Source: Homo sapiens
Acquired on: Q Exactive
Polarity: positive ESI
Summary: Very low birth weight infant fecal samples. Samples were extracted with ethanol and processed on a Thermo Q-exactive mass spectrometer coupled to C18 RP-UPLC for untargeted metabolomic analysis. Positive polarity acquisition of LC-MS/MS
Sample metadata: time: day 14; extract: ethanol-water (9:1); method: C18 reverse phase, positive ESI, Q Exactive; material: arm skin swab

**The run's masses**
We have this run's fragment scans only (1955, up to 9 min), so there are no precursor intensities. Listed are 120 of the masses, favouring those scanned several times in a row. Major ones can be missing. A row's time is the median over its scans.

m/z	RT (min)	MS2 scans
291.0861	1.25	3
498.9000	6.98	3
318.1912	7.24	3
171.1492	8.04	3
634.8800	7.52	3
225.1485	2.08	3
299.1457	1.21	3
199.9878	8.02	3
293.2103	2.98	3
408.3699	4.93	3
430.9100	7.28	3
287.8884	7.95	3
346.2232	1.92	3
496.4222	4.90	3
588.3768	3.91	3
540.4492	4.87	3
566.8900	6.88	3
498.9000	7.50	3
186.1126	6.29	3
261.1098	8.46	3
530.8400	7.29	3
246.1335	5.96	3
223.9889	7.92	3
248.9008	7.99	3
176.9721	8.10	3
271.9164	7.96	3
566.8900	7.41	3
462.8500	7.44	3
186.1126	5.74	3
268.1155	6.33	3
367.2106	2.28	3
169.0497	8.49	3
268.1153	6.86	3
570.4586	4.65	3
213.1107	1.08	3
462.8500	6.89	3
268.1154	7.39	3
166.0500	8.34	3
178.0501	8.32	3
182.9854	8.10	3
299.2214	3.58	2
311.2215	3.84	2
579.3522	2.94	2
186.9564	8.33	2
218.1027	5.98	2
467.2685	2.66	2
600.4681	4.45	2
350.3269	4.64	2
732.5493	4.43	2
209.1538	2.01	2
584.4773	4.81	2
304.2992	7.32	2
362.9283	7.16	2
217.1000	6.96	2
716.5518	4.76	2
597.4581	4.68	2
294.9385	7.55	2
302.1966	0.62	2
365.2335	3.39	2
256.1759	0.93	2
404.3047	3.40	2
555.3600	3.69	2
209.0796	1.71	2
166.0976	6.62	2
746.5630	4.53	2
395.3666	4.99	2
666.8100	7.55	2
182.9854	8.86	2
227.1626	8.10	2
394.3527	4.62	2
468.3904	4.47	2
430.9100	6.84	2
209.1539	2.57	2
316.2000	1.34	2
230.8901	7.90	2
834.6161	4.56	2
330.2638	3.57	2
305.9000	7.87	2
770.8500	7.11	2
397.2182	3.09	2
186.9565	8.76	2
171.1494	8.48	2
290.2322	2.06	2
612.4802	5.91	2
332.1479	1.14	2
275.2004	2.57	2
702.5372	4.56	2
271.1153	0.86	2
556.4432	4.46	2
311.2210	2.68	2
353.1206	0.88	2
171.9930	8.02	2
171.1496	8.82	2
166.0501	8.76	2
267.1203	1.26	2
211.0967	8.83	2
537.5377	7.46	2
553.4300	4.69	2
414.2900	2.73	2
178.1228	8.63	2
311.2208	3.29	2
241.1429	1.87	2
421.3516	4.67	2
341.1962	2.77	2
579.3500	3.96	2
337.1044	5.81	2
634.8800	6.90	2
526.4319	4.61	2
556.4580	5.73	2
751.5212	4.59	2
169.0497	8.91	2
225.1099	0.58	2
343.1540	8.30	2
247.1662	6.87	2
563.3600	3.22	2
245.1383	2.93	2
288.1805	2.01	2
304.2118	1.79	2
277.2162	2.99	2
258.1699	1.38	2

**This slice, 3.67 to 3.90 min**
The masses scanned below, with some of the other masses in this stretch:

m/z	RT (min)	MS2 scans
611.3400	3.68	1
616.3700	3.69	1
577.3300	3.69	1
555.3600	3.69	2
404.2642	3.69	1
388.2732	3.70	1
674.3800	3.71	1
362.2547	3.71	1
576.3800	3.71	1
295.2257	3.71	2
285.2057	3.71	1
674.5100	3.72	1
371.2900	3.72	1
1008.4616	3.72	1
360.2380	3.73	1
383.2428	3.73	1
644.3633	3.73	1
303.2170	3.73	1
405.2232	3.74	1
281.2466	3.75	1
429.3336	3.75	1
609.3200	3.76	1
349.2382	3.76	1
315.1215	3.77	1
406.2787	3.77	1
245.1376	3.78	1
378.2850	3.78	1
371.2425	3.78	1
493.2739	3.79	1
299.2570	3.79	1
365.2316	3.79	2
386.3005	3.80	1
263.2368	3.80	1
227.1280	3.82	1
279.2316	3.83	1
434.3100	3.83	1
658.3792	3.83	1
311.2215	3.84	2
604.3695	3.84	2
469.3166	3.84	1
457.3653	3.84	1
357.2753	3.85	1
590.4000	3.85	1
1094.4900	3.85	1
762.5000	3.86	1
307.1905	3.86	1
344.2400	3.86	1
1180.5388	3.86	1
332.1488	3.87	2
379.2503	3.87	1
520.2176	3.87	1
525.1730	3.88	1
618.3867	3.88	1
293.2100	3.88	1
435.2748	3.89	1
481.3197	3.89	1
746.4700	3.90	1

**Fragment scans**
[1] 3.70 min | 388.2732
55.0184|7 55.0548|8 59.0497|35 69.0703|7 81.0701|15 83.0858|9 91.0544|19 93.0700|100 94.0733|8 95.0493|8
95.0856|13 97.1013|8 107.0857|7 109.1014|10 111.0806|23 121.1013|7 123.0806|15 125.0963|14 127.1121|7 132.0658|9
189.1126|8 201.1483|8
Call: Ion C20H38NO6+, likely [M+NH4]+ of C20H34O6; structure open.
Peak assignments:
55.0184 C3H3O+
55.0548 C4H7+
59.0497 C3H7O+
69.0703 C5H9+
81.0701 C6H9+
83.0858 C6H11+
91.0544 C7H7+
93.0700 C7H9+
95.0493 C6H7O+
95.0856 C7H11+
97.1013 C7H13+
107.0857 C8H11+
109.1014 C8H13+
111.0806 C7H11O+
127.1121 C8H15O+
189.1126 C9H17O4+
201.1483 C11H21O3+

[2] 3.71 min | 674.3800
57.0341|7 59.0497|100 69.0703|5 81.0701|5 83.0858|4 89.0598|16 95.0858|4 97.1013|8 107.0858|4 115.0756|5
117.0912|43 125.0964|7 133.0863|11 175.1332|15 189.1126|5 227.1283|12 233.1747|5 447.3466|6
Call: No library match. No formula scored well. By mass alone: 97.1013 C7H13+, 89.0598 C4H9O2+, 69.0703 C5H9+, 59.0497 C3H7O+, 57.0341 C3H5O+.

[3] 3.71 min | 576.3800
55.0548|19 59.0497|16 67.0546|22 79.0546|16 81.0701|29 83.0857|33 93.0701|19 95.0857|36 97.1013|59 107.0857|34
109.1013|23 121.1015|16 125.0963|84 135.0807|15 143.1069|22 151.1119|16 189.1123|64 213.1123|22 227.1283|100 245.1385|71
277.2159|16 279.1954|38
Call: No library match. Tentative formulas, best first: C33H55NO5P+, score 0.13. By mass alone: 109.1013 C8H13+, 107.0857 C8H11+, 97.1013 C7H13+, 95.0857 C7H11+, 93.0701 C7H9+, 83.0857 C6H11+, 81.0701 C6H9+, 79.0546 C6H7+, 67.0546 C5H7+, 59.0497 C3H7O+, 55.0548 C4H7+.

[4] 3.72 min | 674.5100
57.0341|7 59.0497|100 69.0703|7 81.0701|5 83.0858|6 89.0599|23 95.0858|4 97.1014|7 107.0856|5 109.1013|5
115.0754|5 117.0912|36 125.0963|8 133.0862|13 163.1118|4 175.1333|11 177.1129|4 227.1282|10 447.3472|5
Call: Likely PPG (11), CC(O)COC(C)COC(C)COC(C)COC(C)COC(C)COC(C)COC(C)COC(C)COC(C)COC(C)CO (C33H68O12, [M+NH4]+). Likely class: Organooxygen compounds.
Possible structures for C33H68O12 [M+NH4]+ (probability):
PPG (11), CC(O)COC(C)COC(C)COC(C)COC(C)COC(C)COC(C)COC(C)COC(C)COC(C)COC(C)CO (0.87)
something else (0.13)
Peak assignments:
57.0341 C3H5O+
59.0497 C3H7O+
69.0703 C5H9+
81.0701 C6H9+
83.0858 C6H11+
89.0599 C4H9O2+
95.0858 C7H11+
97.1014 C7H13+
107.0856 C8H11+
109.1013 C8H13+
115.0754 C6H11O2+
117.0912 C6H13O2+
133.0862 C6H13O3+
163.1118 C11H15O+
175.1333 C9H19O3+
177.1129 C8H17O4+
227.1282 C12H19O4+

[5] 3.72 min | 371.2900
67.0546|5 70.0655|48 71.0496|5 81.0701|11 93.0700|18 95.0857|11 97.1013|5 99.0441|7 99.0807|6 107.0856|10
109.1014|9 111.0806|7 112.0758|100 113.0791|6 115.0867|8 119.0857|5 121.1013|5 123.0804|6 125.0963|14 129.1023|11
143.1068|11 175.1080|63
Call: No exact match. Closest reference: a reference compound, CCCCCCCCCCCCCCCC(=O)NCCCC(NC(C)=O)C(=O)O ([M+H]+ 413.3374), shifted by -42.0470 (-C3H6). Likely C20H38N2O4, observed as [M+H]+. Likely change: C3H6 fewer (shorter chain). The link is tentative.
Peak assignments:
67.0546 C5H7+
70.0655 C4H8N+
71.0496 C4H7O+
81.0701 C6H9+
93.0700 C7H9+
95.0857 C7H11+
97.1013 C7H13+
99.0807 C6H11O+
107.0856 C8H11+
109.1014 C8H13+
112.0758 C6H10NO+
115.0867 C5H11N2O+
119.0857 C9H11+
129.1023 C6H13N2O+
175.1080 C7H15N2O3+

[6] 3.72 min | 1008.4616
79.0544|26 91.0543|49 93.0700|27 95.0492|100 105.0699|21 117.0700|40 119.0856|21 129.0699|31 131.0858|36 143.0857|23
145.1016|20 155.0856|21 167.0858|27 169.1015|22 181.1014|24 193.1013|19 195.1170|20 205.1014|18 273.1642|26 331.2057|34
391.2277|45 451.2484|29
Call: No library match. No formula scored well. By mass alone: 169.1015 C13H13+, 155.0856 C12H11+, 145.1016 C11H13+, 143.0857 C11H11+, 131.0858 C10H11+, 129.0699 C10H9+, 119.0856 C9H11+, 117.0700 C9H9+, 105.0699 C8H9+, 93.0700 C7H9+, 91.0543 C7H7+, 79.0544 C6H7+.

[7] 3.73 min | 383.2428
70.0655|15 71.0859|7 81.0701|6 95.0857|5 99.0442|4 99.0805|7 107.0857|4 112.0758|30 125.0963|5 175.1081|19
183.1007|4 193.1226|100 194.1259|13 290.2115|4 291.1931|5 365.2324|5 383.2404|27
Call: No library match. No formula scored well. By mass alone: 95.0857 C7H11+, 81.0701 C6H9+, 71.0859 C5H11+, 70.0655 C4H8N+.

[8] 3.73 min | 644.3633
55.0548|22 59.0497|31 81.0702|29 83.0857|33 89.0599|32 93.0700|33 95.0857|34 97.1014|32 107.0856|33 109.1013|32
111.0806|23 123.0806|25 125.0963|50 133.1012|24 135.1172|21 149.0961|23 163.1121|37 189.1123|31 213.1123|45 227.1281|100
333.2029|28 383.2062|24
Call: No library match. Tentative formulas, best first: C32H54NO12+, score 0.21. By mass alone: 135.1172 C10H15+, 133.1012 C10H13+, 109.1013 C8H13+, 107.0856 C8H11+, 97.1014 C7H13+, 95.0857 C7H11+, 93.0700 C7H9+, 89.0599 C4H9O2+, 83.0857 C6H11+, 81.0702 C6H9+, 59.0497 C3H7O+, 55.0548 C4H7+.

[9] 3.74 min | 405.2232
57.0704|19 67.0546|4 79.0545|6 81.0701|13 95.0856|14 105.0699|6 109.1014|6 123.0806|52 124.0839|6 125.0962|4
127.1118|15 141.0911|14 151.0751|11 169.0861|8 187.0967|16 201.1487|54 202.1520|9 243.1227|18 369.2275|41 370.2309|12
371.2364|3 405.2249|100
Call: Best ion formula, uncertain: C21H34NaO6+. This ion alone may not settle the call.
Peak assignments:
57.0704 C4H9+
67.0546 C5H7+
79.0545 C6H7+
81.0701 C6H9+
95.0856 C7H11+
105.0699 C8H9+
109.1014 C8H13+
127.1118 C8H15O+
141.0911 C8H13O2+
151.0751 C9H11O2+
169.0861 C9H13O3+
187.0967 C9H15O4+
201.1487 C11H21O3+
243.1227 C12H19O5+
405.2249 C21H34NaO6+ precursor

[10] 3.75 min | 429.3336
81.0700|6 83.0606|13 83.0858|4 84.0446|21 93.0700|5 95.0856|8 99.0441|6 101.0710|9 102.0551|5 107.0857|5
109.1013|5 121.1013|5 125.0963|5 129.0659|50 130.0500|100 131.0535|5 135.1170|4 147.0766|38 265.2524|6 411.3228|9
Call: Ion C23H45N2O5+, likely [M+H]+ of C23H44N2O5; structure open. Likely class: Carboxylic acids and derivatives.
Peak assignments:
81.0700 C6H9+
83.0606 C4H7N2+
83.0858 C6H11+
84.0446 C4H6NO+
93.0700 C7H9+
95.0856 C7H11+
99.0441 C5H7O2+
101.0710 C4H9N2O+
102.0551 C4H8NO2+
107.0857 C8H11+
109.1013 C8H13+
129.0659 C5H9N2O2+
130.0500 C5H8NO3+
135.1170 C10H15+
147.0766 C5H11N2O3+
265.2524 C18H33O+
411.3228 C23H43N2O4+

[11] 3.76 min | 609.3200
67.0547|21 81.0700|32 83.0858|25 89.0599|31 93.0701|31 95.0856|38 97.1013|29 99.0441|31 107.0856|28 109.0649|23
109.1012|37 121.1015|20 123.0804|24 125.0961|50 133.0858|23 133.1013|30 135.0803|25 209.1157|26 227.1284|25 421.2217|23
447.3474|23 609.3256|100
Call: Ion C30H50NaO11+, likely [M+Na]+ of C30H50O11; structure open. Likely class: Glycerolipids. This ion alone may not settle the call.
Peak assignments:
67.0547 C5H7+
81.0700 C6H9+
83.0858 C6H11+
89.0599 C4H9O2+
93.0701 C7H9+
95.0856 C7H11+
97.1013 C7H13+
99.0441 C5H7O2+
107.0856 C8H11+
109.0649 C7H9O+
109.1012 C8H13+
133.0858 C6H13O3+
133.1013 C10H13+
135.0803 C9H11O+
209.1157 C10H18NaO3+
227.1284 C12H19O4+
609.3256 C30H50NaO11+ precursor

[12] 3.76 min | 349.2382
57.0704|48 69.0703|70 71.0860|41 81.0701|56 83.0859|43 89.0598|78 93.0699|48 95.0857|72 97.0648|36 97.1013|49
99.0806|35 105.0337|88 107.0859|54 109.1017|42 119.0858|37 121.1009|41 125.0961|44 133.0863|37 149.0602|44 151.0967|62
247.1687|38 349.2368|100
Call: Best ion formula, uncertain: C21H33O4+.
Peak assignments:
57.0704 C4H9+
69.0703 C5H9+
71.0860 C5H11+
81.0701 C6H9+
83.0859 C6H11+
93.0699 C7H9+
95.0857 C7H11+
97.0648 C6H9O+
97.1013 C7H13+
99.0806 C6H11O+
105.0337 C7H5O+
107.0859 C8H11+
109.1017 C8H13+
119.0858 C9H11+
149.0602 C9H9O2+
151.0967 C6H15O4+
247.1687 C16H23O2+
349.2368 C21H33O4+ precursor

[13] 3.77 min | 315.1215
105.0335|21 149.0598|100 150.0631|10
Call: Likely Diethylene glycol dibenzoate, O=C(OCCOCCOC(=O)c1ccccc1)c1ccccc1 (C18H18O5, [M+H]+).
Possible structures for C18H18O5 [M+H]+ (probability):
Diethylene glycol dibenzoate, O=C(OCCOCCOC(=O)c1ccccc1)c1ccccc1 (0.84)
something else (0.16)
Peak assignments:
105.0335 C7H5O+ benzoyl
149.0598 C9H9O2+

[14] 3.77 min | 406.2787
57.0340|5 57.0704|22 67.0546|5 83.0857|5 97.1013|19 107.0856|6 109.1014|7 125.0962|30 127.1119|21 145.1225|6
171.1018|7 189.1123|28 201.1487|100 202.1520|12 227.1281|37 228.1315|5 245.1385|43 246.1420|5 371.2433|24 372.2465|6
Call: Best ion formula, uncertain: C20H40NO7+.
Peak assignments:
57.0340 C3H5O+
57.0704 C4H9+
67.0546 C5H7+
83.0857 C6H11+
97.1013 C7H13+
107.0856 C8H11+
109.1014 C8H13+
127.1119 C8H15O+
145.1225 C8H17O2+
171.1018 C9H15O3+
189.1123 C9H17O4+
201.1487 C11H21O3+
245.1385 C12H21O5+
371.2433 C20H35O6+

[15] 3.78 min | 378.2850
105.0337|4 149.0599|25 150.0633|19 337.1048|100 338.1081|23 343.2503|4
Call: Composition C19H40NO6+; not identified further. A better scan would help confirm this. Much of the strong signal is not assigned to this ion.

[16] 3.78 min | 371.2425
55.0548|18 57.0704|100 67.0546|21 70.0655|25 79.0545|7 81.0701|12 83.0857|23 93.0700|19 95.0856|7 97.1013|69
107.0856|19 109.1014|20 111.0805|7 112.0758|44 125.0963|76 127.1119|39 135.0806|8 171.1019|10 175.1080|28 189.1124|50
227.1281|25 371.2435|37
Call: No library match. No formula scored well. By mass alone: 109.1014 C8H13+, 107.0856 C8H11+, 97.1013 C7H13+, 95.0856 C7H11+, 93.0700 C7H9+, 83.0857 C6H11+, 81.0701 C6H9+, 79.0545 C6H7+, 70.0655 C4H8N+, 67.0546 C5H7+, 57.0704 C4H9+, 55.0548 C4H7+.

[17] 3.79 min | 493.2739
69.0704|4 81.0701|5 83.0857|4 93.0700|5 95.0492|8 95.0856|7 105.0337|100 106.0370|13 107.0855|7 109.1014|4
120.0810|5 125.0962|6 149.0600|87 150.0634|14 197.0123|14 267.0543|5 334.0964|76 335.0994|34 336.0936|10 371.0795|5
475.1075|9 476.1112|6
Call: Best ion formula, uncertain: C29H37N2O5+. A better scan would help confirm this.
Peak assignments:
69.0704 C5H9+
81.0701 C6H9+
83.0857 C6H11+
93.0700 C7H9+
95.0492 C6H7O+
95.0856 C7H11+
105.0337 C7H5O+
107.0855 C8H11+
109.1014 C8H13+
120.0810 C8H10N+
149.0600 C9H9O2+
334.0964 C19H14N2O4+•

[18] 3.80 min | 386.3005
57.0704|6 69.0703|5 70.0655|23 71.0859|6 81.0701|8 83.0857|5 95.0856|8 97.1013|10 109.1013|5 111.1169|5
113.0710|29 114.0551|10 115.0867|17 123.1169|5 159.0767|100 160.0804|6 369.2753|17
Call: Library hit: Citrulline-C14:0; C20H39N3O4; [M+H]+; CCCCCCCCCCCCCC(=O)NC(CCCNC(N)=O)C(=O)O. Chain isomers are possible.
Peak assignments:
81.0701 C6H9+
83.0857 C6H11+
95.0856 C7H11+
97.1013 C7H13+
109.1013 C8H13+
111.1169 C8H15+
113.0710 C5H9N2O+
114.0551 C5H8NO2+
115.0867 C5H11N2O+
123.1169 C9H15+
159.0767 C6H11N2O3+
369.2753 C20H37N2O4+

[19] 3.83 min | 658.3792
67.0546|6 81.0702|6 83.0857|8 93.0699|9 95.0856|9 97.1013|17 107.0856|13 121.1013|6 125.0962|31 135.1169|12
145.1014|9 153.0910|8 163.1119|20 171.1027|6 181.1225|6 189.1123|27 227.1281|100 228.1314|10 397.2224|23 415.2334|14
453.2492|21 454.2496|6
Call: Ion C33H56NO12+, likely [M+NH4]+ of C33H52O12; structure open. A better scan would help confirm this.
Peak assignments:
67.0546 C5H7+
81.0702 C6H9+
83.0857 C6H11+
93.0699 C7H9+
95.0856 C7H11+
97.1013 C7H13+
107.0856 C8H11+
135.1169 C10H15+
145.1014 C11H13+
153.0910 C9H13O2+
163.1119 C11H15O+
171.1027 C9H15O3+
181.1225 C11H17O2+
189.1123 C9H17O4+
227.1281 C12H19O4+
397.2224 C21H33O7+
415.2334 C21H35O8+
453.2492 C24H37O8+

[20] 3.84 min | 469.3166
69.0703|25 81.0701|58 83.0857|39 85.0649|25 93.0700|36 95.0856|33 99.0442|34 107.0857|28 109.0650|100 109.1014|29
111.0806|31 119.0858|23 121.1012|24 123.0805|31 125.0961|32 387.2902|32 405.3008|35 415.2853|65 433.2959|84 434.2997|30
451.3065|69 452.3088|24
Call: Best ion formula, uncertain: C23H49O7S+. A better scan would help confirm this.
Possible structures for C23H48O7S [M+H]+ (probability):
OCCOCCOCCOCCOCCOCCOCCCCCCCCCCCS (0.30)
CCCCCCCCCCC(S)OCCOCCOCCOCCOCCOCCO (0.03)
something else (0.67)
Peak assignments:
69.0703 C5H9+
81.0701 C6H9+
83.0857 C6H11+
85.0649 C5H9O+
93.0700 C7H9+
95.0856 C7H11+
99.0442 C5H7O2+
107.0857 C8H11+
109.0650 C7H9O+
109.1014 C8H13+
111.0806 C7H11O+
119.0858 C9H11+
405.3008 C22H45O4S+
415.2853 C23H43O4S+
433.2959 C23H45O5S+
451.3065 C23H47O6S+

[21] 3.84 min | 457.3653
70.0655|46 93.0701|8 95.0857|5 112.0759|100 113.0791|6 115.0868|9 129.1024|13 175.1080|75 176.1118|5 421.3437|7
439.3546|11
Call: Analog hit: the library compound | CCCCCCCCCCCCCCCC(=O)NCCCC(NC(C)=O)C(=O)O | [M+H]+ | delta +44.0262 | +C2H4O. Formula C25H48N2O5, [M+H]+. Treat the relationship as a lead only.
Peak assignments:
70.0655 C4H8N+
93.0701 C7H9+
95.0857 C7H11+
112.0759 C6H10NO+
115.0868 C5H11N2O+
129.1024 C6H13N2O+
175.1080 C7H15N2O3+
439.3546 C25H47N2O4+

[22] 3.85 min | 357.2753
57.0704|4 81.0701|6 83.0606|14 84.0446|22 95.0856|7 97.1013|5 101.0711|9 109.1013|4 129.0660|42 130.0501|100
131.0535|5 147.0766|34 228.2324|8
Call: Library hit: Gln-C14:0; C19H36N2O4; [M+H]+; CCCCCCCCCCCCCC(=O)NC(CCC(N)=O)C(=O)O. The spectrum does not place double bonds or branches.
Peak assignments:
81.0701 C6H9+
83.0606 C4H7N2+
84.0446 C4H6NO+
95.0856 C7H11+
97.1013 C7H13+
101.0711 C4H9N2O+
109.1013 C8H13+
129.0660 C5H9N2O2+
130.0501 C5H8NO3+
147.0766 C5H11N2O3+
228.2324 C14H30NO+

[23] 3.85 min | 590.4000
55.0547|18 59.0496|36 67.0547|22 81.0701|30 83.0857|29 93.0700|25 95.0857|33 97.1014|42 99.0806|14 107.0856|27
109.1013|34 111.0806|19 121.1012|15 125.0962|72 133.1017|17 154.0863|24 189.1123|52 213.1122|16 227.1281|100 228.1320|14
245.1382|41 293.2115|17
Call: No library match. Tentative formulas, best first: C29H56N3O9+, score 0.08. By mass alone: 133.1017 C10H13+, 109.1013 C8H13+, 107.0856 C8H11+, 97.1014 C7H13+, 95.0857 C7H11+, 93.0700 C7H9+, 83.0857 C6H11+, 81.0701 C6H9+, 67.0547 C5H7+, 59.0496 C3H7O+, 55.0547 C4H7+.

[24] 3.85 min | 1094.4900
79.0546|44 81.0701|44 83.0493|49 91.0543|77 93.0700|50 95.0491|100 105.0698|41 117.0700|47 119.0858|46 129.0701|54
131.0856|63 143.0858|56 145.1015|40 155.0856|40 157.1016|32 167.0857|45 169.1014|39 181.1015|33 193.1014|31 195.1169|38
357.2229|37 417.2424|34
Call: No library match. No formula scored well. By mass alone: 169.1014 C13H13+, 157.1016 C12H13+, 155.0856 C12H11+, 145.1015 C11H13+, 143.0858 C11H11+, 131.0856 C10H11+, 129.0701 C10H9+, 119.0858 C9H11+, 117.0700 C9H9+, 105.0698 C8H9+, 93.0700 C7H9+, 91.0543 C7H7+, 81.0701 C6H9+, 79.0546 C6H7+.

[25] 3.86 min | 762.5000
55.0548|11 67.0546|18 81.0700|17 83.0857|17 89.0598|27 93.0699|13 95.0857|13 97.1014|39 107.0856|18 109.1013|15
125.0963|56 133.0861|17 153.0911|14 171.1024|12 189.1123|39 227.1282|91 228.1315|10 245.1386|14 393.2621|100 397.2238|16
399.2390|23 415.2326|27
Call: Ion C39H72NO13+, likely [M+NH4]+ of C39H68O13; structure open.
Peak assignments:
55.0548 C4H7+
67.0546 C5H7+
81.0700 C6H9+
83.0857 C6H11+
89.0598 C4H9O2+
93.0699 C7H9+
95.0857 C7H11+
97.1014 C7H13+
107.0856 C8H11+
109.1013 C8H13+
133.0861 C6H13O3+
153.0911 C9H13O2+
171.1024 C9H15O3+
189.1123 C9H17O4+
227.1282 C12H19O4+
245.1386 C12H21O5+
393.2621 C23H37O5+
397.2238 C21H33O7+
399.2390 C21H35O7+
415.2326 C21H35O8+

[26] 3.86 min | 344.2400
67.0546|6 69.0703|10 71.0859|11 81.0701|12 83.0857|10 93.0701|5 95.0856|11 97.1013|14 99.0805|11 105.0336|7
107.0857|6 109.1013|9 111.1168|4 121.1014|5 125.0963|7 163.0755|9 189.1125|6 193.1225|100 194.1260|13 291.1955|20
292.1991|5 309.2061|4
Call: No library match. No formula scored well. By mass alone: 109.1013 C8H13+, 107.0857 C8H11+, 97.1013 C7H13+, 95.0856 C7H11+, 93.0701 C7H9+, 83.0857 C6H11+, 81.0701 C6H9+, 71.0859 C5H11+, 69.0703 C5H9+, 67.0546 C5H7+.

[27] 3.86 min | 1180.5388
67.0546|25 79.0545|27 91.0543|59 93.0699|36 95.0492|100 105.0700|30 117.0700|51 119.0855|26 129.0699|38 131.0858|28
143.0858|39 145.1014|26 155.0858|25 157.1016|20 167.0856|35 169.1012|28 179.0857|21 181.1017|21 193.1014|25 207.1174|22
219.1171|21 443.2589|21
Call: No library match. No formula scored well. By mass alone: 169.1012 C13H13+, 157.1016 C12H13+, 155.0858 C12H11+, 145.1014 C11H13+, 143.0858 C11H11+, 131.0858 C10H11+, 129.0699 C10H9+, 119.0855 C9H11+, 117.0700 C9H9+, 105.0700 C8H9+, 93.0699 C7H9+, 91.0543 C7H7+, 79.0545 C6H7+, 67.0546 C5H7+.

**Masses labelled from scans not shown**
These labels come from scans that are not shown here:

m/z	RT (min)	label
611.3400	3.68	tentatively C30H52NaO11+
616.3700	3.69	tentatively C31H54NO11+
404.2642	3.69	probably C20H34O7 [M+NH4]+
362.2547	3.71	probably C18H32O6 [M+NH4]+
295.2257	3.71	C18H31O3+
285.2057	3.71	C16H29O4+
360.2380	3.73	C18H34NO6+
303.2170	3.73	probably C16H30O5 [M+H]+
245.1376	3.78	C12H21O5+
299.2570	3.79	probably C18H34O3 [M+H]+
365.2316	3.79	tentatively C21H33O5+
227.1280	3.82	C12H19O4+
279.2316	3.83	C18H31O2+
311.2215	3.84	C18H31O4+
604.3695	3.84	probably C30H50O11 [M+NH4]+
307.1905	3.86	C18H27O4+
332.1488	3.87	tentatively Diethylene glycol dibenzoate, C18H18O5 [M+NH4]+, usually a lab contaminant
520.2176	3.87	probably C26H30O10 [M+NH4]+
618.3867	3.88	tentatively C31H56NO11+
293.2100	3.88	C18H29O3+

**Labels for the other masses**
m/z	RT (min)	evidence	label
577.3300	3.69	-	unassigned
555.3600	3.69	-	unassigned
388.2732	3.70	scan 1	probably C20H34O6 [M+NH4]+
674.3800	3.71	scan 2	unassigned
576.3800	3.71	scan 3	unassigned
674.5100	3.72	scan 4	likely PPG (11), C33H68O12 [M+NH4]+, usually a lab contaminant
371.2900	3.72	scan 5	probably C20H38N2O4 [M+H]+
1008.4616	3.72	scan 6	unassigned
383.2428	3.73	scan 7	unassigned
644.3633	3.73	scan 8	unassigned
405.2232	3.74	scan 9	tentatively C21H34NaO6+
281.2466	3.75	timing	probably [M+H-H2O]+ of the molecule that gives 299.2570 (C18H34O3)
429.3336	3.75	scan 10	probably C23H44N2O5 [M+H]+
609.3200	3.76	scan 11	probably C30H50O11 [M+Na]+
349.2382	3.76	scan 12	tentatively C21H33O4+
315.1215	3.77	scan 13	likely Diethylene glycol dibenzoate, C18H18O5 [M+H]+, usually a lab contaminant
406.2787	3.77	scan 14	tentatively C20H40NO7+
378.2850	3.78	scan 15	probably C19H40NO6+ (the spectrum may be mixed)
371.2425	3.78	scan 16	unassigned
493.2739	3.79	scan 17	tentatively C29H37N2O5+
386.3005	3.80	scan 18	putatively Citrulline-C14:0 or an isomer, C20H39N3O4 [M+H]+
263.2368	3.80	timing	probably [M+H-2H2O]+ of the molecule that gives 299.2570 (C18H34O3)
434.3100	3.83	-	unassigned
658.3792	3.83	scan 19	probably C33H52O12 [M+NH4]+
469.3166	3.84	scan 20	tentatively C23H49O7S+
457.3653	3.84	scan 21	probably C25H48N2O5 [M+H]+
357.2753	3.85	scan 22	putatively Gln-C14:0 or an isomer, C19H36N2O4 [M+H]+
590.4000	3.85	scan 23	unassigned
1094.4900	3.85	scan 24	unassigned
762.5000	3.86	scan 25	probably C39H68O13 [M+NH4]+
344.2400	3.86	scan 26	unassigned
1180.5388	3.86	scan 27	unassigned
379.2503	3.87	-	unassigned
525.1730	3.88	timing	probably [M+Na]+ of the molecule that gives 520.2176 (C26H30O10)
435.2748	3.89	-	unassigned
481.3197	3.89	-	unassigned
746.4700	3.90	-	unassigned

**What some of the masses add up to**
- At 3.79 min, 3 masses probably come from one molecule, C18H34O3: 299.2570 [M+H]+, 281.2466 [M+H-H2O]+ and 263.2368 [M+H-2H2O]+.
- At 3.87 min, 2 masses probably come from one molecule, C26H30O10: 520.2176 [M+NH4]+ and 525.1730 [M+Na]+.